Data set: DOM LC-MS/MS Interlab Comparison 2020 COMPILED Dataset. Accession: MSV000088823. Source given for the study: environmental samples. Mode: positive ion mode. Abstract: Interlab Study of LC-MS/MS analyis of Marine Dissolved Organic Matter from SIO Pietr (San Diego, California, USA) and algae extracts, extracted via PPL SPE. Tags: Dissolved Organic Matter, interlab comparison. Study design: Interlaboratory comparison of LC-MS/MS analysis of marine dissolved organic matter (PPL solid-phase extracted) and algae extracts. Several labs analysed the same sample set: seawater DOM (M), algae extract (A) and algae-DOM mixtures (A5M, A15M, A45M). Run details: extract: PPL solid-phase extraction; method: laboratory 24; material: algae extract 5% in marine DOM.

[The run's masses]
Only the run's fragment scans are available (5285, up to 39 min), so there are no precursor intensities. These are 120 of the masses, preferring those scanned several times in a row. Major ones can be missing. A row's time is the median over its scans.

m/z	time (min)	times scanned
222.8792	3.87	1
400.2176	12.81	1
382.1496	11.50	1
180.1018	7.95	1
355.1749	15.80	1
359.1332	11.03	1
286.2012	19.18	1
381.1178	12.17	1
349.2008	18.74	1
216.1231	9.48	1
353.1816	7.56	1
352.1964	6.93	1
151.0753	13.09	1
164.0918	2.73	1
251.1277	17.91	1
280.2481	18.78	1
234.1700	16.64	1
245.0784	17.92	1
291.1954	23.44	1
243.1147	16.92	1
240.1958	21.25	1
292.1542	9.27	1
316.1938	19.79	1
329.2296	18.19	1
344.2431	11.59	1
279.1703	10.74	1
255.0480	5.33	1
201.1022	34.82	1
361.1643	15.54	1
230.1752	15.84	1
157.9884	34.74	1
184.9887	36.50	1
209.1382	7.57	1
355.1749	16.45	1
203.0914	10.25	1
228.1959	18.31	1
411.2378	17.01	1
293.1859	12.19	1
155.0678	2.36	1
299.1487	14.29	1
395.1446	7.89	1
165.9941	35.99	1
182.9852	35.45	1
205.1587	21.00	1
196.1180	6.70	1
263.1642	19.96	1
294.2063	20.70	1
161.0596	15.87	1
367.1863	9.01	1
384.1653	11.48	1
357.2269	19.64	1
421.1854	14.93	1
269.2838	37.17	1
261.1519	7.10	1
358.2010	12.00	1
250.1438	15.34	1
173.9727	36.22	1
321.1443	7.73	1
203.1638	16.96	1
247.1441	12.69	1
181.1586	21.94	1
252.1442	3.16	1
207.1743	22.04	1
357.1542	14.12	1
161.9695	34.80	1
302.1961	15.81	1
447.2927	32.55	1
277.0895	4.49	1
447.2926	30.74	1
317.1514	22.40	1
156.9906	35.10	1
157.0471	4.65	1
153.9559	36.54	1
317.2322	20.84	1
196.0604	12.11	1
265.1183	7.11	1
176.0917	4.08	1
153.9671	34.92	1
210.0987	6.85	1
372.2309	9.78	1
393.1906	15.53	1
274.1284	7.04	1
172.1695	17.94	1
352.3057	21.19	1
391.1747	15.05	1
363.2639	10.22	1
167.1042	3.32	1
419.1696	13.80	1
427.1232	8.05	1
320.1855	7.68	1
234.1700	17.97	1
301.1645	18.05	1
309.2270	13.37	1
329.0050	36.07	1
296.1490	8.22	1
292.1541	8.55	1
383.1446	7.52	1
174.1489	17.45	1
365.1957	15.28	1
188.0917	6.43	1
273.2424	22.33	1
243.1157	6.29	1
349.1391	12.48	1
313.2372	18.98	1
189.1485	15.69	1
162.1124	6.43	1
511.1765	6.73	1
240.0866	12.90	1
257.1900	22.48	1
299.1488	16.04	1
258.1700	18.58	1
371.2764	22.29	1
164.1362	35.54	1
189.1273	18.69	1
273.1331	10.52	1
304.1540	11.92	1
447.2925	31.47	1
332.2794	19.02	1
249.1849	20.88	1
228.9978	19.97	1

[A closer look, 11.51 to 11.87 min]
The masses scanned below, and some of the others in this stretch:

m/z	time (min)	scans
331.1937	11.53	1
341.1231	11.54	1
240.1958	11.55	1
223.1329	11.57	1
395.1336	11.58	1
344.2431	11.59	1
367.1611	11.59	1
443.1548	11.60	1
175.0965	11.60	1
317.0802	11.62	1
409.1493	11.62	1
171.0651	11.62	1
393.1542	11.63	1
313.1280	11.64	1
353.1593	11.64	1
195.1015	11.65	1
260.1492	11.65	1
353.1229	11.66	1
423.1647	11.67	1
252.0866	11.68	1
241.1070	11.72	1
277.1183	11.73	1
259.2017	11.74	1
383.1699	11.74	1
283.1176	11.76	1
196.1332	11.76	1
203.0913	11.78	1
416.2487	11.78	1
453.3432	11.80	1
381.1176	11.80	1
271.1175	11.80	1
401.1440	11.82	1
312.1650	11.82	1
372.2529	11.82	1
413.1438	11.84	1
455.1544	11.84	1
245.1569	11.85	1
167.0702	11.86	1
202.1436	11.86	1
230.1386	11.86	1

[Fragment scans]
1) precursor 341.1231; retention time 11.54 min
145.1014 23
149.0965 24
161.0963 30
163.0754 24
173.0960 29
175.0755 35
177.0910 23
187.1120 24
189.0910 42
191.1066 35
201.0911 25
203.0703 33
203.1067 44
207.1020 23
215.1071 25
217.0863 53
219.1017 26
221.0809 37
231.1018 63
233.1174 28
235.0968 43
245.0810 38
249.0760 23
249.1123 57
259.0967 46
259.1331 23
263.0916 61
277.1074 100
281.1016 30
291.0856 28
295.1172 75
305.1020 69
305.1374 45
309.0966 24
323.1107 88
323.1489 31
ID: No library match. No formula scored well. Mass differences fit 2 H2O to 305.1020, CH2O2 to 295.1172, C2H4O2 to 281.1016, CH2O2 + H2O to 277.1074. Low-mass fragments fit 149.0965 C10H13O+, 145.1014 C11H13+.

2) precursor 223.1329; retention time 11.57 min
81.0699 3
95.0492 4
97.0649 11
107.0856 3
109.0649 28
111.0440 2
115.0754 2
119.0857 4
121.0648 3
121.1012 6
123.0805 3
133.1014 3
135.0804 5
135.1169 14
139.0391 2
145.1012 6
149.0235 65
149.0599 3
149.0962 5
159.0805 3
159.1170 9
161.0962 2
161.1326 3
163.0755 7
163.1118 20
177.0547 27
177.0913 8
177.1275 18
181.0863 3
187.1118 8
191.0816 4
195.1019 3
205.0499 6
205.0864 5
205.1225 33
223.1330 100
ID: Ion C13H19O3+, likely [M+H]+ of C13H18O3; structure open.
Annotated peaks:
  m/z 223.1330 C13H19O3+ (precursor)
  m/z 205.1225 C13H17O2+ (H2O lost)
  m/z 187.1118 C13H15O+ (2 H2O lost)
  m/z 181.0863 C10H13O3+ (C3H6 lost)
  m/z 177.1275 C12H17O+ (CH2O2 lost)
  m/z 177.0913 C11H13O2+ (C2H6O lost)
  m/z 163.1118 C11H15O+ (C2H4O2 lost)
  m/z 163.0755 C10H11O2+ (C3H8O lost)
  m/z 161.1326 C12H17+ (CH2O3 lost)
  m/z 159.1170 C12H15+ (CH2O2 + H2O lost)
  m/z 159.0805 C11H11O+
  m/z 149.0962 C10H13O+ (C3H6O2 lost)
  m/z 149.0599 C9H9O2+ (C4H10O lost)
  m/z 145.1012 C11H13+ (C2H6O3 lost)
  m/z 135.1169 C10H15+ (C3H4O3 lost)
  m/z 135.0804 C9H11O+ (C4H8O2 lost)
  m/z 133.1014 C10H13+ (C3H6O3 lost)
  m/z 123.0805 C8H11O+
  m/z 121.1012 C9H13+
  m/z 121.0648 C8H9O+
  m/z 119.0857 C9H11+
  m/z 109.0649 C7H9O+
  m/z 107.0856 C8H11+
  m/z 97.0649 C6H9O+
  m/z 95.0492 C6H7O+
  m/z 81.0699 C6H9+

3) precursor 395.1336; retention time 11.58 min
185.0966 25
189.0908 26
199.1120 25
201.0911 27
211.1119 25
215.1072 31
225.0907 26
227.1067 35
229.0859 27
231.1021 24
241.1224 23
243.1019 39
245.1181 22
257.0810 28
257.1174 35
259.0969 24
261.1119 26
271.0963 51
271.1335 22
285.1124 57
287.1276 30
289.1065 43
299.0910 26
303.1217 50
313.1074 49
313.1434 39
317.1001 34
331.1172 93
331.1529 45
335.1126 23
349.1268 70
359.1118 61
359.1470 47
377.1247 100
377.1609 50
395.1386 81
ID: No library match. No formula scored well. Mass differences fit 2 H2O to 359.1118, C2H4O2 to 335.1126, CH2O2 + H2O to 331.1172.

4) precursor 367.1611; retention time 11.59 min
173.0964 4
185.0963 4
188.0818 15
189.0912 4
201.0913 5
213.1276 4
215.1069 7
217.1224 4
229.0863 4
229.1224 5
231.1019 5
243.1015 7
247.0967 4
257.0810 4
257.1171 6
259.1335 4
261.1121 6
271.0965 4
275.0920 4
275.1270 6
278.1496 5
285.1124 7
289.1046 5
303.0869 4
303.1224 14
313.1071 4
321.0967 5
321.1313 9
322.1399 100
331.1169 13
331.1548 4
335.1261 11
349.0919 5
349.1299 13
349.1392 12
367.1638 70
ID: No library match. Formula candidates: C16H23N4O6+, score 0.22. Mass differences fit CH3NO to 322.1399.

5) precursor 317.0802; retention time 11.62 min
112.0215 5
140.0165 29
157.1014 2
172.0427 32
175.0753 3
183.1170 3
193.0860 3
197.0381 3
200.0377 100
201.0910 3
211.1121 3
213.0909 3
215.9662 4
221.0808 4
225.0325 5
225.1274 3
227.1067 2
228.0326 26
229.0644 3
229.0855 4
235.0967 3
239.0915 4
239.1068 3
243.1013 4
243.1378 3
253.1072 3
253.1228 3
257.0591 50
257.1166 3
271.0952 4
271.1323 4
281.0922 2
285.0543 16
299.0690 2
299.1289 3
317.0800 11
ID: Ion C12H17N2O6S+, likely [M+H]+ of C12H16N2O6S; structure open. Class: Carboxylic acids and derivatives.
Annotated peaks:
  m/z 317.0800 C12H17N2O6S+ (precursor)
  m/z 285.0543 C11H13N2O5S+ (CH4O lost)
  m/z 257.0591 C10H13N2O4S+ (C2H4O2 lost)
  m/z 228.0326 C9H10NO4S+ (C3H7NO2 lost)
  m/z 225.0325 C9H9N2O3S+ (C3H8O3 lost)
  m/z 200.0377 C8H10NO3S+
  m/z 172.0427 C7H10NO2S+
  m/z 140.0165 C6H6NOS+
  m/z 112.0215 C5H6NS+
Candidates for C12H16N2O6S [M+H]+, with the chance of each:
  COC(=O)CNC(=O)C1CSC2(C(=O)OC)CCC(=O)N12 (in silico) (11%)
  none of these (89%)

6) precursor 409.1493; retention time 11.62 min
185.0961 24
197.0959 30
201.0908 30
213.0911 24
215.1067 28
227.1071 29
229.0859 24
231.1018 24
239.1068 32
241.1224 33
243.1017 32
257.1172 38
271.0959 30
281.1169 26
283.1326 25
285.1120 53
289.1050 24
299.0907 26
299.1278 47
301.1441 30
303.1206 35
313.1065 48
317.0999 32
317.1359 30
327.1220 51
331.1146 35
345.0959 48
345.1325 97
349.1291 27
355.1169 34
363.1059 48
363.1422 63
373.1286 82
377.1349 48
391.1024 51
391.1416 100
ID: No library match. No formula scored well. Mass differences fit 2 H2O to 373.1286, 3 H2O to 355.1169, C2H4O2 to 349.1291, CH2O2 + H2O to 345.1325.

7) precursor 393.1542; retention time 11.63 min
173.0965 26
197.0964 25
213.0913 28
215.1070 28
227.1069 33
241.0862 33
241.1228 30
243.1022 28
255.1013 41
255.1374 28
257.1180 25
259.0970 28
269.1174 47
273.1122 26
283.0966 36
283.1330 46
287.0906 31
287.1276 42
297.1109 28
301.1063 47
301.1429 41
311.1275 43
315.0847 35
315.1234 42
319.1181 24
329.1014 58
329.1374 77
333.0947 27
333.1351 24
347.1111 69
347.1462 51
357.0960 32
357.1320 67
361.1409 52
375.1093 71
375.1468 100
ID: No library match. No formula scored well. Mass differences fit CH2O2 + H2O to 329.1374, C6H12O6 to 213.0913.

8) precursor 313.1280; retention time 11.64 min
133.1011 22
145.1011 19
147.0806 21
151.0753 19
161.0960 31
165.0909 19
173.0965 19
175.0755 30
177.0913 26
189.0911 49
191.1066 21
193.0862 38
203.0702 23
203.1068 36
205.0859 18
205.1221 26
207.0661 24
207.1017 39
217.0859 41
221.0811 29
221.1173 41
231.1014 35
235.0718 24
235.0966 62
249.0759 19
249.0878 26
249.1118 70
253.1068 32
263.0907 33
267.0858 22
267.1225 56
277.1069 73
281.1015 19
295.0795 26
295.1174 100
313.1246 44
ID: Ion C15H21O7+, likely [M+H]+ of C15H20O7; structure open.
Annotated peaks:
  m/z 313.1246 C15H21O7+ (precursor)
  m/z 295.1174 C15H19O6+ (H2O lost)
  m/z 281.1015 C14H17O6+ (CH4O lost)
  m/z 277.1069 C15H17O5+ (2 H2O lost)
  m/z 267.1225 C14H19O5+ (CH2O2 lost)
  m/z 267.0858 C13H15O6+ (C2H6O lost)
  m/z 263.0907 C14H15O5+
  m/z 253.1068 C13H17O5+ (C2H4O2 lost)
  m/z 249.1118 C14H17O4+ (CH2O2 + H2O lost)
  m/z 249.0759 C13H13O5+
  m/z 235.0966 C13H15O4+ (C2H6O3 lost)
  m/z 231.1014 C14H15O3+
  m/z 221.1173 C13H17O3+ (C2H4O4 lost)
  m/z 221.0811 C12H13O4+ (C3H8O3 lost)
  m/z 217.0859 C13H13O3+
  m/z 207.1017 C12H15O3+
  m/z 207.0661 C11H11O4+
  m/z 205.1221 C13H17O2+
  m/z 205.0859 C12H13O3+
  m/z 203.1068 C13H15O2+
  m/z 203.0702 C12H11O3+
  m/z 193.0862 C11H13O3+
  m/z 191.1066 C12H15O2+
  m/z 189.0911 C12H13O2+
  m/z 177.0913 C11H13O2+
  m/z 175.0755 C11H11O2+
  m/z 173.0965 C12H13O+
  m/z 165.0909 C10H13O2+
  m/z 161.0960 C11H13O+
  m/z 151.0753 C9H11O2+
  m/z 147.0806 C10H11O+
  m/z 145.1011 C11H13+
  m/z 133.1011 C10H13+

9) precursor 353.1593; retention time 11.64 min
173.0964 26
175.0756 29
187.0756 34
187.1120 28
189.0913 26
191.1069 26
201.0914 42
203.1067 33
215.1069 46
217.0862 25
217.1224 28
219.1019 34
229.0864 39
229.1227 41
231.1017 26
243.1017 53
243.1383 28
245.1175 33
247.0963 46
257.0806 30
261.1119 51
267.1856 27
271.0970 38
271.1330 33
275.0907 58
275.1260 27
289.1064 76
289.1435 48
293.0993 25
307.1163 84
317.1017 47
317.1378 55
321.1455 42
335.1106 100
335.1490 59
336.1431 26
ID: Ion C18H25O7+, likely [M+H]+ of C18H24O7; structure open.
Annotated peaks:
  m/z 335.1490 C18H23O6+ (H2O lost)
  m/z 317.1378 C18H21O5+ (2 H2O lost)
  m/z 289.1435 C17H21O4+ (CH2O2 + H2O lost)
  m/z 289.1064 C16H17O5+
  m/z 275.0907 C15H15O5+
  m/z 271.1330 C17H19O3+
  m/z 271.0970 C16H15O4+
  m/z 261.1119 C15H17O4+ (C3H8O3 lost)
  m/z 257.0806 C15H13O4+
  m/z 247.0963 C14H15O4+
  m/z 245.1175 C15H17O3+
  m/z 243.1383 C16H19O2+
  m/z 243.1017 C15H15O3+
  m/z 231.1017 C14H15O3+
  m/z 229.1227 C15H17O2+
  m/z 219.1019 C13H15O3+
  m/z 217.1224 C14H17O2+
  m/z 217.0862 C13H13O3+
  m/z 215.1069 C14H15O2+
  m/z 203.1067 C13H15O2+
  m/z 201.0914 C13H13O2+
  m/z 191.1069 C12H15O2+
  m/z 189.0913 C12H13O2+
  m/z 187.1120 C13H15O+
  m/z 187.0756 C12H11O2+
  m/z 175.0756 C11H11O2+
  m/z 173.0964 C12H13O+

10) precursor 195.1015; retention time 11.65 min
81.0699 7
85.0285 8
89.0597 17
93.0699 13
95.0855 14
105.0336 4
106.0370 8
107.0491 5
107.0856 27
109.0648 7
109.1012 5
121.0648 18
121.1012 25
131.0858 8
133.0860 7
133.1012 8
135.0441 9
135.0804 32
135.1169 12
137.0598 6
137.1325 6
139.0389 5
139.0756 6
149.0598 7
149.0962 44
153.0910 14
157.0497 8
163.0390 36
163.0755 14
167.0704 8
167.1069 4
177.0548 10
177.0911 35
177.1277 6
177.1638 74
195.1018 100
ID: The ion is C11H15O3+.
Annotated peaks:
  m/z 195.1018 C11H15O3+ (precursor)
  m/z 177.0911 C11H13O2+ (H2O lost)
  m/z 167.1069 C10H15O2+ (CO lost)
  m/z 167.0704 C9H11O3+ (C2H4 lost)
  m/z 163.0755 C10H11O2+ (CH4O lost)
  m/z 153.0910 C9H13O2+ (C2H2O lost)
  m/z 149.0962 C10H13O+ (CH2O2 lost)
  m/z 149.0598 C9H9O2+ (C2H6O lost)
  m/z 139.0756 C8H11O2+ (C3H4O lost)
  m/z 139.0389 C7H7O3+ (C4H8 lost)
  m/z 137.0598 C8H9O2+ (C3H6O lost)
  m/z 135.0804 C9H11O+ (C2H4O2 lost)
  m/z 135.0441 C8H7O2+ (C3H8O lost)
  m/z 133.1012 C10H13+ (CH2O3 lost)
  m/z 131.0858 C10H11+ (CH2O2 + H2O lost)
  m/z 121.1012 C9H13+ (C2H2O3 lost)
  m/z 121.0648 C8H9O+ (C3H6O2 lost)
  m/z 109.1012 C8H13+ (C3H2O3 lost)
  m/z 109.0648 C7H9O+ (C4H6O2 lost)
  m/z 107.0856 C8H11+ (C3H4O3 lost)
  m/z 107.0491 C7H7O+ (C4H8O2 lost)
  m/z 105.0336 C7H5O+ (C4H10O2 lost)
  m/z 95.0855 C7H11+
  m/z 93.0699 C7H9+
  m/z 85.0285 C4H5O2+
  m/z 81.0699 C6H9+

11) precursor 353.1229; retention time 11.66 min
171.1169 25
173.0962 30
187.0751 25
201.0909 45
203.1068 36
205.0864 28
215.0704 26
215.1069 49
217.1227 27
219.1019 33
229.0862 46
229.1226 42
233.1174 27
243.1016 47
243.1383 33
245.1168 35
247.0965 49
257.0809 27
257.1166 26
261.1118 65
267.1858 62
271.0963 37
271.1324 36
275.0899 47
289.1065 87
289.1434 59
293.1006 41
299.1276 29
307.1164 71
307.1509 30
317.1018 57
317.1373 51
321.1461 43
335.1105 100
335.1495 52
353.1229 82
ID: Ion C17H21O8+, likely [M+H]+ of C17H20O8; structure open.
Annotated peaks:
  m/z 353.1229 C17H21O8+ (precursor)
  m/z 317.1018 C17H17O6+ (2 H2O lost)
  m/z 289.1065 C16H17O5+ (CH2O2 + H2O lost)
  m/z 271.0963 C16H15O4+
  m/z 261.1118 C15H17O4+ (C2H4O4 lost)
  m/z 257.1166 C16H17O3+ (CH4O5 lost)
  m/z 257.0809 C15H13O4+
  m/z 247.0965 C14H15O4+
  m/z 245.1168 C15H17O3+
  m/z 243.1016 C15H15O3+
  m/z 233.1174 C14H17O3+
  m/z 229.1226 C15H17O2+
  m/z 229.0862 C14H13O3+
  m/z 219.1019 C13H15O3+
  m/z 217.1227 C14H17O2+
  m/z 215.1069 C14H15O2+
  m/z 215.0704 C13H11O3+
  m/z 205.0864 C12H13O3+
  m/z 203.1068 C13H15O2+
  m/z 201.0909 C13H13O2+
  m/z 187.0751 C12H11O2+
  m/z 173.0962 C12H13O+
  m/z 171.1169 C13H15+

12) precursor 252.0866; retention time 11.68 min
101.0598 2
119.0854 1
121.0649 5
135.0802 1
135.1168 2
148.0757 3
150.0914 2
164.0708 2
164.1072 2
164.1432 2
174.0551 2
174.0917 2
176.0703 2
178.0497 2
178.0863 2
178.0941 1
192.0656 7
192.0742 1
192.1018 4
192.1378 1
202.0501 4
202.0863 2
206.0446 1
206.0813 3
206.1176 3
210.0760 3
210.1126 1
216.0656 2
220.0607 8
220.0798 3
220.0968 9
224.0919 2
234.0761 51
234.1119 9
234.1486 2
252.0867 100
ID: The ion is C12H14NO5+.
Annotated peaks:
  m/z 252.0867 C12H14NO5+ (precursor)
  m/z 234.0761 C12H12NO4+ (H2O lost)
  m/z 220.0607 C11H10NO4+ (CH4O lost)
  m/z 210.0760 C10H12NO4+ (C2H2O lost)
  m/z 206.0813 C11H12NO3+ (CH2O2 lost)
  m/z 202.0501 C11H8NO3+
  m/z 192.0656 C10H10NO3+ (C2H4O2 lost)
  m/z 178.0497 C9H8NO3+ (C3H6O2 lost)
  m/z 174.0551 C10H8NO2+ (C2H6O3 lost)
  m/z 164.1072 C10H14NO+ (C2O4 lost)
  m/z 164.0708 C9H10NO2+ (C3H4O3 lost)
  m/z 148.0757 C9H10NO+
  m/z 121.0649 C8H9O+

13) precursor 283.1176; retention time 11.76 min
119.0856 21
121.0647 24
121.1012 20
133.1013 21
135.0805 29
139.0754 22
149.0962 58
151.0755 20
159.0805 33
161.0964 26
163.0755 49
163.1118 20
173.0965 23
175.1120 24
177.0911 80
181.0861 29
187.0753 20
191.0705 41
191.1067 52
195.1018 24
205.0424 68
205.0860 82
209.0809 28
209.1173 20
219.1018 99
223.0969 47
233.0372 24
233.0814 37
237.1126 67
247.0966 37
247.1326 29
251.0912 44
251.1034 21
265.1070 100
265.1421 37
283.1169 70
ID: The ion is C14H19O6+.
Annotated peaks:
  m/z 283.1169 C14H19O6+ (precursor)
  m/z 265.1070 C14H17O5+ (H2O lost)
  m/z 251.0912 C13H15O5+ (CH4O lost)
  m/z 247.0966 C14H15O4+ (2 H2O lost)
  m/z 237.1126 C13H17O4+ (CH2O2 lost)
  m/z 233.0814 C13H13O4+
  m/z 223.0969 C12H15O4+ (C2H4O2 lost)
  m/z 219.1018 C13H15O3+ (CH2O2 + H2O lost)
  m/z 209.1173 C12H17O3+ (C2H2O3 lost)
  m/z 209.0809 C11H13O4+ (C3H6O2 lost)
  m/z 205.0860 C12H13O3+ (C2H6O3 lost)
  m/z 195.1018 C11H15O3+ (C3H4O3 lost)
  m/z 191.1067 C12H15O2+ (C2H4O4 lost)
  m/z 191.0705 C11H11O3+ (C3H8O3 lost)
  m/z 187.0753 C12H11O2+
  m/z 181.0861 C10H13O3+
  m/z 177.0911 C11H13O2+
  m/z 175.1120 C12H15O+
  m/z 173.0965 C12H13O+
  m/z 163.1118 C11H15O+
  m/z 163.0755 C10H11O2+
  m/z 161.0964 C11H13O+
  m/z 159.0805 C11H11O+
  m/z 151.0755 C9H11O2+
  m/z 149.0962 C10H13O+
  m/z 139.0754 C8H11O2+
  m/z 135.0805 C9H11O+
  m/z 133.1013 C10H13+
  m/z 121.1012 C9H13+
  m/z 121.0647 C8H9O+
  m/z 119.0856 C9H11+

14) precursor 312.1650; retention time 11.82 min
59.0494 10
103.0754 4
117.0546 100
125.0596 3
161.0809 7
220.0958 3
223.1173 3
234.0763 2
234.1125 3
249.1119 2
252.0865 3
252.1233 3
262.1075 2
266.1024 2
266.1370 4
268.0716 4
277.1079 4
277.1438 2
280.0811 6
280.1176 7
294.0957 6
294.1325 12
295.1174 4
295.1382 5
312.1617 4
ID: Ion C12H26NO8+, likely [M+NH4]+ of C12H22O8; structure open.
Annotated peaks:
  m/z 161.0809 C7H13O4+
  m/z 117.0546 C5H9O3+
  m/z 103.0754 C5H11O2+
  m/z 59.0494 C3H7O+
Candidates for C12H22O8 [M+NH4]+, with the chance of each:
  COC(=O)COCCOCCOCCOCC(=O)OC (9%)
  CC(O)C(=O)OCCOCCOCCOC(=O)C(C)O (8%)
  O=C(O)CCOCCOCCOCCOCCC(=O)O (6%)
  COCC(=O)OCCOCCOCCOC(=O)COC (4%)
  none of these (73%)

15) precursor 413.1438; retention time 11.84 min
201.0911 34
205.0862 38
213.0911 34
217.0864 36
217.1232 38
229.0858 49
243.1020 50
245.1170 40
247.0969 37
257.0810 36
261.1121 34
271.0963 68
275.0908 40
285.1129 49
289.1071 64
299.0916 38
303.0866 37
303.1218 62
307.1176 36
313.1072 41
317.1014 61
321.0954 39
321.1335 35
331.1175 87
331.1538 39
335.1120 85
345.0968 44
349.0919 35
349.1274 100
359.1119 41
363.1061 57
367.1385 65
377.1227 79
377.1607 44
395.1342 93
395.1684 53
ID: Ion C19H25O10+, likely [M+H]+ of C19H24O10; structure open.
Annotated peaks:
  m/z 395.1342 C19H23O9+ (H2O lost)
  m/z 377.1227 C19H21O8+ (2 H2O lost)
  m/z 367.1385 C18H23O8+ (CH2O2 lost)
  m/z 359.1119 C19H19O7+ (3 H2O lost)
  m/z 349.1274 C18H21O7+ (CH2O2 + H2O lost)
  m/z 349.0919 C17H17O8+
  m/z 345.0968 C18H17O7+
  m/z 335.1120 C17H19O7+ (C2H6O3 lost)
  m/z 331.1175 C18H19O6+
  m/z 321.1335 C17H21O6+ (C2H4O4 lost)
  m/z 317.1014 C17H17O6+
  m/z 313.1072 C18H17O5+
  m/z 307.1176 C16H19O6+
  m/z 303.0866 C16H15O6+
  m/z 299.0916 C17H15O5+
  m/z 289.1071 C16H17O5+
  m/z 285.1129 C17H17O4+
  m/z 275.0908 C15H15O5+
  m/z 271.0963 C16H15O4+
  m/z 261.1121 C15H17O4+
  m/z 247.0969 C14H15O4+
  m/z 245.1170 C15H17O3+
  m/z 243.1020 C15H15O3+
  m/z 229.0858 C14H13O3+
  m/z 217.1232 C14H17O2+
  m/z 217.0864 C13H13O3+
  m/z 213.0911 C14H13O2+
  m/z 205.0862 C12H13O3+
  m/z 201.0911 C13H13O2+

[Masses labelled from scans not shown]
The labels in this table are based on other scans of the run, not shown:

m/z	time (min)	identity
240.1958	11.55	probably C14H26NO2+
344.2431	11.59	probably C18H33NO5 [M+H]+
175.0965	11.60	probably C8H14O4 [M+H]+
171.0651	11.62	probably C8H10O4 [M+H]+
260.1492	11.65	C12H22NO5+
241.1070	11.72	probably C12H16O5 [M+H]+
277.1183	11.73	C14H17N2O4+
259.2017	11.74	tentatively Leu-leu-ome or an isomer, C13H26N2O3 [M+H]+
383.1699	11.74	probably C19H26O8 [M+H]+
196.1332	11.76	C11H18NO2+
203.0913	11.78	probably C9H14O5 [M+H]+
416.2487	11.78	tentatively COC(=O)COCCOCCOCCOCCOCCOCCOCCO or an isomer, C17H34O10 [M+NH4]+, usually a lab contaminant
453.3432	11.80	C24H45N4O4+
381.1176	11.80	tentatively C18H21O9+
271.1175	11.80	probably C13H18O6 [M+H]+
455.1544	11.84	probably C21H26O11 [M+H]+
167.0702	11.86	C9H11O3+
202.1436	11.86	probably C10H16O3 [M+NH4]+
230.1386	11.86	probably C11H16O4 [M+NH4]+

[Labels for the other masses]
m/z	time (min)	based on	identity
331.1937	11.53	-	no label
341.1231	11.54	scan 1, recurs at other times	no label (perhaps background, or a peak's tail)
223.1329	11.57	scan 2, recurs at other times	probably C13H18O3 [M+H]+ (perhaps background, or a peak's tail)
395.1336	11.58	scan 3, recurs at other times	no label (perhaps background, or a peak's tail)
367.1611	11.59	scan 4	no label
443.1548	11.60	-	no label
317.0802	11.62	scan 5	probably C12H16N2O6S [M+H]+
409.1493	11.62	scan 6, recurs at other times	no label (perhaps background, or a peak's tail)
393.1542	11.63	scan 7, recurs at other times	no label (perhaps background, or a peak's tail)
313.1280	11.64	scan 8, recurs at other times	probably C15H20O7 [M+H]+ (perhaps background, or a peak's tail)
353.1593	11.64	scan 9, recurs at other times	probably C18H24O7 [M+H]+ (perhaps background, or a peak's tail)
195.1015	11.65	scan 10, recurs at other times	C11H15O3+ (perhaps background, or a peak's tail)
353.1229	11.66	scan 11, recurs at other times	probably C17H20O8 [M+H]+ (perhaps background, or a peak's tail)
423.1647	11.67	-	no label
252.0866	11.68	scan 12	C12H14NO5+
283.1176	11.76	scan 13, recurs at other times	C14H19O6+ (perhaps background, or a peak's tail)
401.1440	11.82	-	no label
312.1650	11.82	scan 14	probably C12H22O8 [M+NH4]+
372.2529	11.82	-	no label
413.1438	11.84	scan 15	probably C19H24O10 [M+H]+
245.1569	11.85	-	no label